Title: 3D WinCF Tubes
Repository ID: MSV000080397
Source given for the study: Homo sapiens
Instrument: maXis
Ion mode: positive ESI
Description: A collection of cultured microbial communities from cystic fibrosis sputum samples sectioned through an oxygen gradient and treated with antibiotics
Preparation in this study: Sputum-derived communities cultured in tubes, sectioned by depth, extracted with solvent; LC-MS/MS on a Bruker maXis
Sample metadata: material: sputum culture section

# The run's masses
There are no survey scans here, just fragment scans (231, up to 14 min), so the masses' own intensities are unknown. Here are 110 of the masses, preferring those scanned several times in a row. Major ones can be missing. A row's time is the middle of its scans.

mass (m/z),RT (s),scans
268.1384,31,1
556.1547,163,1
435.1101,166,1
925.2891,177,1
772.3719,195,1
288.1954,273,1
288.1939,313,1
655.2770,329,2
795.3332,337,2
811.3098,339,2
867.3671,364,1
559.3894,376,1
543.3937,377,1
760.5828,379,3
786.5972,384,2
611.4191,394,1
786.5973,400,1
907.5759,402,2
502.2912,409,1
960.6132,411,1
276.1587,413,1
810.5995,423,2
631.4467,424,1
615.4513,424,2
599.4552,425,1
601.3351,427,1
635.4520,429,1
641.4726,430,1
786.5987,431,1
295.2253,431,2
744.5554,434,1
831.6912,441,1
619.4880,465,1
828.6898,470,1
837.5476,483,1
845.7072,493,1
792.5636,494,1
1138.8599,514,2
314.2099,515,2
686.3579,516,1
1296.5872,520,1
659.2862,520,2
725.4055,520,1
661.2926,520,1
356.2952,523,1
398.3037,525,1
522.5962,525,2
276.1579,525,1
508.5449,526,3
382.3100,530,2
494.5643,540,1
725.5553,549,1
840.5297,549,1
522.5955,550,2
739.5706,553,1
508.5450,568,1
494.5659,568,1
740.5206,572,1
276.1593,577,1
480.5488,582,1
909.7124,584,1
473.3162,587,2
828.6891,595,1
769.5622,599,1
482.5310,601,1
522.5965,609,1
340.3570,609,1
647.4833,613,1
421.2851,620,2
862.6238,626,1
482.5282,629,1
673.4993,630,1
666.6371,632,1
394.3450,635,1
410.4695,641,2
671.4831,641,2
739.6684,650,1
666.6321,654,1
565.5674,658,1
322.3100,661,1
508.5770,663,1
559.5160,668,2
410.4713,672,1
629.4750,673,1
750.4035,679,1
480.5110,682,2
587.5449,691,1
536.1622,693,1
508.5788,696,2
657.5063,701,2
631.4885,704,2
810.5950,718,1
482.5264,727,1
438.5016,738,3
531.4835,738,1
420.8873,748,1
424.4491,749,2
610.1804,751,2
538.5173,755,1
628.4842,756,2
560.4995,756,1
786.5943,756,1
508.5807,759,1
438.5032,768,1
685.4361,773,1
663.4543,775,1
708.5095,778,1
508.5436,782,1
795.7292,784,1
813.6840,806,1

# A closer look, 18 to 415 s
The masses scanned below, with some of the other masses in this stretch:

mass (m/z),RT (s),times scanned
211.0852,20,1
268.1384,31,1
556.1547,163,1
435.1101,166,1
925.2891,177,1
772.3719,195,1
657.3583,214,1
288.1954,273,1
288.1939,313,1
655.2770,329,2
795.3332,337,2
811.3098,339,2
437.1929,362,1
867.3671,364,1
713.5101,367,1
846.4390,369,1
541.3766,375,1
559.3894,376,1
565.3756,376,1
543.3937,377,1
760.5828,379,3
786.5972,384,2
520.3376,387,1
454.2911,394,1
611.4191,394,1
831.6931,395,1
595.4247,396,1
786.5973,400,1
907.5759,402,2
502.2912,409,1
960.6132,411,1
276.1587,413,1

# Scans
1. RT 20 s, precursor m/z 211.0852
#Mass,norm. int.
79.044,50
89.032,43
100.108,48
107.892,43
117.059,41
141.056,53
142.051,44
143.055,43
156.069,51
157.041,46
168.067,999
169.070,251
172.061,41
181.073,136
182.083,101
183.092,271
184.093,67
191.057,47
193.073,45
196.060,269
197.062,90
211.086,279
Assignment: Tentative composition C13H11N2O+. This scan alone may not settle the call.
Structure candidates for C13H10N2O [M+H]+, most likely first: Pyocyanin, C[n+]1c2ccccc2nc2c([O-])cccc21 0.19; none of these 0.81
Peak assignments: m/z 211.086 C13H11N2O+ precursor; m/z 183.092 C12H11N2+ (loss of CO)

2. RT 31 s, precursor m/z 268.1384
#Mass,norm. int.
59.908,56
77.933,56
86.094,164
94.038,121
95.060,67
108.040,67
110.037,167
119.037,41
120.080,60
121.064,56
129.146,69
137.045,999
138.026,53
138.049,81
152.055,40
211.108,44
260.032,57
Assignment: Fragments with one fitting formula: 120.080 C8H10N+, 95.060 C5H7N2+. No formula scored well. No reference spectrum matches.

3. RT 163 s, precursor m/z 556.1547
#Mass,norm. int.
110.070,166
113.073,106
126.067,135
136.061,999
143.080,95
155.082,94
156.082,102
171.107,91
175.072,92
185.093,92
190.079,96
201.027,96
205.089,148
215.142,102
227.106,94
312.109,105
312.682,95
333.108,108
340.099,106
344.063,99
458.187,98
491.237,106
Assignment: Tentative composition C20H27N7O10P+. This scan alone may not settle the call.
Structure candidates for C20H26N7O10P [M+H]+, most likely first: Cc1cn(C2CC(OP(=O)(O)OCC3OC(n4cnc5c(N)ncnc54)CC3O)C(CO)O2)c(=O)[nH]c1=O 0.24; Cc1cn(C2CC(O)C(COP(=O)(O)OCC3OC(n4cnc5c(N)ncnc54)CC3O)O2)c(=O)[nH]c1=O 0.04; Cc1cn(C2CC(O)C(COP(=O)(O)OC3CC(n4cnc5c(N)ncnc54)OC3CO)O2)c(=O)[nH]c1=O 0.04; Cc1cn(C2CC(O)C(COP(=O)(O)OC3CC(n4cnc5cnc(N)nc54)OC3CO)O2)c(=O)[nH]c1=O 0.04; none of these 0.64
Peak assignments: m/z 156.082 C11H10N+; m/z 110.070 C5H8N3+

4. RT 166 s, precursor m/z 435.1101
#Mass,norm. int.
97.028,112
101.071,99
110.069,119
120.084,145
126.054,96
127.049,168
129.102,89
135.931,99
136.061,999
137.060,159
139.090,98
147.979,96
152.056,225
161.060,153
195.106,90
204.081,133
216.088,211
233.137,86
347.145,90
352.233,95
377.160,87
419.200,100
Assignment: Fragments with one fitting formula: 101.071 C4H9N2O+. No formula scored well. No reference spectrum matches.

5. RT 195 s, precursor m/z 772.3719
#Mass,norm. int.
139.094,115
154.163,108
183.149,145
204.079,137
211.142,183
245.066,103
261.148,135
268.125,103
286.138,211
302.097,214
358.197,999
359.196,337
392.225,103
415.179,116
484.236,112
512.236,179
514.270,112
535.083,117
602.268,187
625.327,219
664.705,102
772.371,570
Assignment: Ion C33H54N7O14+, likely [M+H]+ of C33H53N7O14; structure open. Class: Polypeptides. This scan alone may not settle the call.
Peak assignments: m/z 772.371 C33H54N7O14+ precursor; m/z 268.125 C7H18N5O6+; m/z 261.148 C16H21O3+; m/z 204.079 C15H10N+; m/z 183.149 C10H19N2O+

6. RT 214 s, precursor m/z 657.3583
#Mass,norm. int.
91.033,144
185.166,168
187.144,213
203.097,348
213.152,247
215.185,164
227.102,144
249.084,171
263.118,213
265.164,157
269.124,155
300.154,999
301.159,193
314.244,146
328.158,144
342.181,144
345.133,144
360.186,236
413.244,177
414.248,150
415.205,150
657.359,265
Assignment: No formula scored well. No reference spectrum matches.

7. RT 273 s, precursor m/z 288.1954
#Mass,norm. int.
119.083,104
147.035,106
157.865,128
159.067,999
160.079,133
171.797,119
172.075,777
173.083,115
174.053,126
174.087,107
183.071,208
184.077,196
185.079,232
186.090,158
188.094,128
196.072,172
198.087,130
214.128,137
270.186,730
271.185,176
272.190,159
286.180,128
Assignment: Ion formula C18H26NO2+; adduct and structure open.

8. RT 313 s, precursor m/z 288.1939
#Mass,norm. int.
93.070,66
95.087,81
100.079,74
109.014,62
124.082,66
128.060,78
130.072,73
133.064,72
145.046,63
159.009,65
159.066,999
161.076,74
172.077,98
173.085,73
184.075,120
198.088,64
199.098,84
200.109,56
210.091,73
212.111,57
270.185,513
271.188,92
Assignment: Tentative composition C18H26NO2+. Class: Quinolines and derivatives.
Peak assignments: m/z 270.185 C18H24NO+ (loss of H2O); m/z 172.077 C11H10NO+ (loss of C7H16O); m/z 133.064 C9H9O+ (loss of C9H17NO); m/z 93.070 C7H9+ (loss of C11H17NO2)

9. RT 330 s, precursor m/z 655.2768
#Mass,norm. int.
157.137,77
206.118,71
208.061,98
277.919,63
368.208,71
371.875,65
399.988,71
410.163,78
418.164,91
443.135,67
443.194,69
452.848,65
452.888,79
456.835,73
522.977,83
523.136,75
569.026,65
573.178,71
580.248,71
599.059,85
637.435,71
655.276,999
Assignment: Tentative composition C36H39N4O8+.

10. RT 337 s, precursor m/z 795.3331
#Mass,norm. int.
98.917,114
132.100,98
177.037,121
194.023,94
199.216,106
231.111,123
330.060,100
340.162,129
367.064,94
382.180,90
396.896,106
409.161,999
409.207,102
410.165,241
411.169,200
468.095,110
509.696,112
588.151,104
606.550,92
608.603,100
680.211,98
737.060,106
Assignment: Tentative composition C44H52NaO12+. This ion alone may not settle the call.
Peak assignments: m/z 411.169 C29H24NaO+; m/z 409.207 C18H33O10+; m/z 177.037 C4H10NaO6+

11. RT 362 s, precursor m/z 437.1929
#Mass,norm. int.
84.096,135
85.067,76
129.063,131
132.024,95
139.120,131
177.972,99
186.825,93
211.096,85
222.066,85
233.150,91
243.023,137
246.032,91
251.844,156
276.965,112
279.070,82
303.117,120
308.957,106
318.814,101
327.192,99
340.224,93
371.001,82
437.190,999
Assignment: Tentative composition C24H30NaO6+. This scan alone may not settle the call.

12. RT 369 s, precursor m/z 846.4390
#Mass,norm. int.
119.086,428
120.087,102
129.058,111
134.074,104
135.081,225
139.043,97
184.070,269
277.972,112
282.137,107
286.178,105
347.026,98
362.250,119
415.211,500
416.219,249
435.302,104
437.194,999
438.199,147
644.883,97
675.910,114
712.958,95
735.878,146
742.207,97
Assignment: Tentative composition C48H64NO12+. This ion alone may not settle the call.
Peak assignments: m/z 437.194 C26H29O6+; m/z 435.302 C33H39+; m/z 416.219 C27H30NO3+; m/z 415.211 C24H31O6+; m/z 362.250 C18H36NO6+; m/z 286.178 C18H24NO2+; m/z 135.081 C9H11O+; m/z 119.086 C9H11+

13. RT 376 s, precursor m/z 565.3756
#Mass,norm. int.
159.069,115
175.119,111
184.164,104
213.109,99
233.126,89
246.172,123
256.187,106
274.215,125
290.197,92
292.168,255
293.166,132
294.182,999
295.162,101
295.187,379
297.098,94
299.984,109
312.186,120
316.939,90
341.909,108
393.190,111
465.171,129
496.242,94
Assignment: Tentative composition C36H50N2NaO2+. This ion alone may not settle the call.
Peak assignments: m/z 393.190 C25H26N2NaO+ (loss of C11H24O); m/z 297.098 C18H14N2NaO+; m/z 293.166 C19H21N2O+; m/z 175.119 C9H16N2Na+

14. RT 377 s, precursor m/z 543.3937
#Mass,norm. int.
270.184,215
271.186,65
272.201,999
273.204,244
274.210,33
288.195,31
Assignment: Tentative composition C36H51N2O2+.
Peak assignments: m/z 272.201 C18H26NO+; m/z 270.184 C18H24NO+

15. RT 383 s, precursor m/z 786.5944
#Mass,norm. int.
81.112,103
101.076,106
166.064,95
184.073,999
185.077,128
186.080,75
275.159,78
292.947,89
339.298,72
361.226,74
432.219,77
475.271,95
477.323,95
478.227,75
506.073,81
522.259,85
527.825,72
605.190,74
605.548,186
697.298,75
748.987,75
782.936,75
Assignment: Ion formula C44H85NO8P+; adduct and structure open. This scan alone may not settle the call.
Peak assignments: m/z 605.548 C39H73O4+ (loss of C5H12NO4P); m/z 166.064 C12H8N+

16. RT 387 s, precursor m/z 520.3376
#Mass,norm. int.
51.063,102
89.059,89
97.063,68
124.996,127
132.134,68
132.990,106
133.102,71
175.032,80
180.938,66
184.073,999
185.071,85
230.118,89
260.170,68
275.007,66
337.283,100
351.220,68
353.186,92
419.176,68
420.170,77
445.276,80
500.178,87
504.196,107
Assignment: Tentative composition C26H51NO7P+.
Peak assignments: m/z 337.283 C18H42O3P+ (loss of C8H9NO4); m/z 230.118 C14H16NO2+; m/z 97.063 C6H9O+

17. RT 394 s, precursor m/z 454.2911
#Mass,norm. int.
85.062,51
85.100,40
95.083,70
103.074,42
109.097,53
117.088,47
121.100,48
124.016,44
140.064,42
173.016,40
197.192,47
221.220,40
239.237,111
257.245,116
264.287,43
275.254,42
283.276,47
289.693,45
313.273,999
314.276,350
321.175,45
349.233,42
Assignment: Level 3: LPE 16:0 | C21H44NO7P | [M+H]+. The spectrum gives chain length, not branching or attachment site.
Peak assignments: m/z 349.233 C21H33O4+; m/z 313.273 C19H37O3+ (loss of C2H8NO4P); m/z 257.245 C16H33O2+ (loss of C5H12NO5P); m/z 239.237 C16H31O+; m/z 124.016 C2H7NO3P+; m/z 121.100 C9H13+; m/z 103.074 C5H11O2+; m/z 85.100 C6H13+

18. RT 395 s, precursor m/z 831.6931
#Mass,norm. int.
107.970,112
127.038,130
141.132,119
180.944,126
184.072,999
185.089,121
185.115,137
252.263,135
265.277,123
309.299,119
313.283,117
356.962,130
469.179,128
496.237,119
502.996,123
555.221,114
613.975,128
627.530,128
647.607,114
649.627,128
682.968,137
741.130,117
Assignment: Tentative composition C47H96N2O7P+. This scan alone may not settle the call.

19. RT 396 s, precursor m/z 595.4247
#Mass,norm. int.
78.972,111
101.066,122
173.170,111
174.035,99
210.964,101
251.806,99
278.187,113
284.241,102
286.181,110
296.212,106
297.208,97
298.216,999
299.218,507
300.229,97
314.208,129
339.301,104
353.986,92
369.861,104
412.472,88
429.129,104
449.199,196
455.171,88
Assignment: Tentative composition C40H55N2O2+. This scan alone may not settle the call.
Peak assignments: m/z 314.208 C20H28NO2+; m/z 300.229 C20H30NO+; m/z 298.216 C20H28NO+; m/z 286.181 C18H24NO2+; m/z 278.187 C20H24N+

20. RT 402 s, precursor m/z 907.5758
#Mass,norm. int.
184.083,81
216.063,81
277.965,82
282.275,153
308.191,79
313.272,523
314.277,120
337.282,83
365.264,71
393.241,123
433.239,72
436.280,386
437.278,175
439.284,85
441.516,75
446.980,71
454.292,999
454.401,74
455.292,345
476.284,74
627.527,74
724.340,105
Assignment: Tentative composition C42H89N2O14P2+.
Peak assignments: m/z 454.401 C31H52NO+; m/z 337.282 C20H37N2O2+; m/z 313.272 C19H37O3+

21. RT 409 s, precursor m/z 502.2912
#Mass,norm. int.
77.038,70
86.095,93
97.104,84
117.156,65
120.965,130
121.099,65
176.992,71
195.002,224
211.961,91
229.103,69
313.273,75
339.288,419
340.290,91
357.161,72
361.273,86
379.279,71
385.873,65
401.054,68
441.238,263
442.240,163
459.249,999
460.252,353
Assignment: Level 3: C23H46NO7P | [M+Na]+ | LPE 18:1 or isomer. The chain is known only by its carbons and double bonds.
Peak assignments: m/z 459.249 C21H41NaO7P+ (loss of C2H5N); m/z 441.238 C21H39NaO6P+ (loss of C2H7NO); m/z 379.279 C21H40NaO4+ (loss of C2H6NO3P); m/z 195.002 C3H9NaO6P+; m/z 176.992 C3H7NaO5P+

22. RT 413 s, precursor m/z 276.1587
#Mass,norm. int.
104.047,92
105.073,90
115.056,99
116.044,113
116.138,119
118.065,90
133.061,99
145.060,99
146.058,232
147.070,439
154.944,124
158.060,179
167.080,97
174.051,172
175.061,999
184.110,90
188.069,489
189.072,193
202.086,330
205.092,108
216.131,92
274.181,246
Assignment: Ion C16H22NO3+, likely [M+H]+ of C16H21NO3; structure open.
Structure candidates for C16H21NO3 [M+H]+, most likely first: 3-hydroxy-2-(7-hydroxyheptyl)-1H-quinolin-4-one, OCCCCCCCc1nc2ccccc2c(O)c1O (in silico) 0.11; CCCC(O)CCCc1nc2ccccc2c(O)c1O (in silico) 0.03; none of these 0.86
Peak assignments: m/z 202.086 C12H12NO2+ (loss of C4H10O); m/z 188.069 C11H10NO2+ (loss of C5H12O); m/z 184.110 C13H14N+ (loss of C3H8O3); m/z 158.060 C10H8NO+ (loss of C6H14O2); m/z 118.065 C8H8N+ (loss of C8H14O3)

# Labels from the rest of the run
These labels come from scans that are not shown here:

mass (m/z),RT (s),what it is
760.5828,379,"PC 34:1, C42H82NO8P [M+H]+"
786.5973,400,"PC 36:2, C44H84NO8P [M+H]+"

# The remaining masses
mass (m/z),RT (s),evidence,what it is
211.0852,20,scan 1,tentatively C13H11N2O+
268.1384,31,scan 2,no label
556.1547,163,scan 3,tentatively C20H27N7O10P+
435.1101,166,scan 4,no label
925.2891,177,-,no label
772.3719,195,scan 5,probably C33H53N7O14 [M+H]+
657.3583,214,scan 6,no label
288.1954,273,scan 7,probably C18H26NO2+
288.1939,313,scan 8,tentatively C18H26NO2+
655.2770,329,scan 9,tentatively C36H39N4O8+
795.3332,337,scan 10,tentatively C44H52NaO12+
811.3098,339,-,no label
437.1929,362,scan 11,tentatively C24H30NaO6+
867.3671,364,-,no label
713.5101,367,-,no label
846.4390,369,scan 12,tentatively C48H64NO12+
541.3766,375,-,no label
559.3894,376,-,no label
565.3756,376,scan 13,tentatively C36H50N2NaO2+
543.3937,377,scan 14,tentatively C36H51N2O2+
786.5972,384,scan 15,probably C44H85NO8P+
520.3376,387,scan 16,tentatively C26H51NO7P+
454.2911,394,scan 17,"LPE 16:0, C21H44NO7P [M+H]+"
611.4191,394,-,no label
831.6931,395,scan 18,tentatively C47H96N2O7P+
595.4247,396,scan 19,tentatively C40H55N2O2+
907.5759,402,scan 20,tentatively C42H89N2O14P2+
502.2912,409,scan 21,"tentatively LPE 18:1 or an isomer, C23H46NO7P [M+Na]+"
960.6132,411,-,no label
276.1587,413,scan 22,probably C16H21NO3 [M+H]+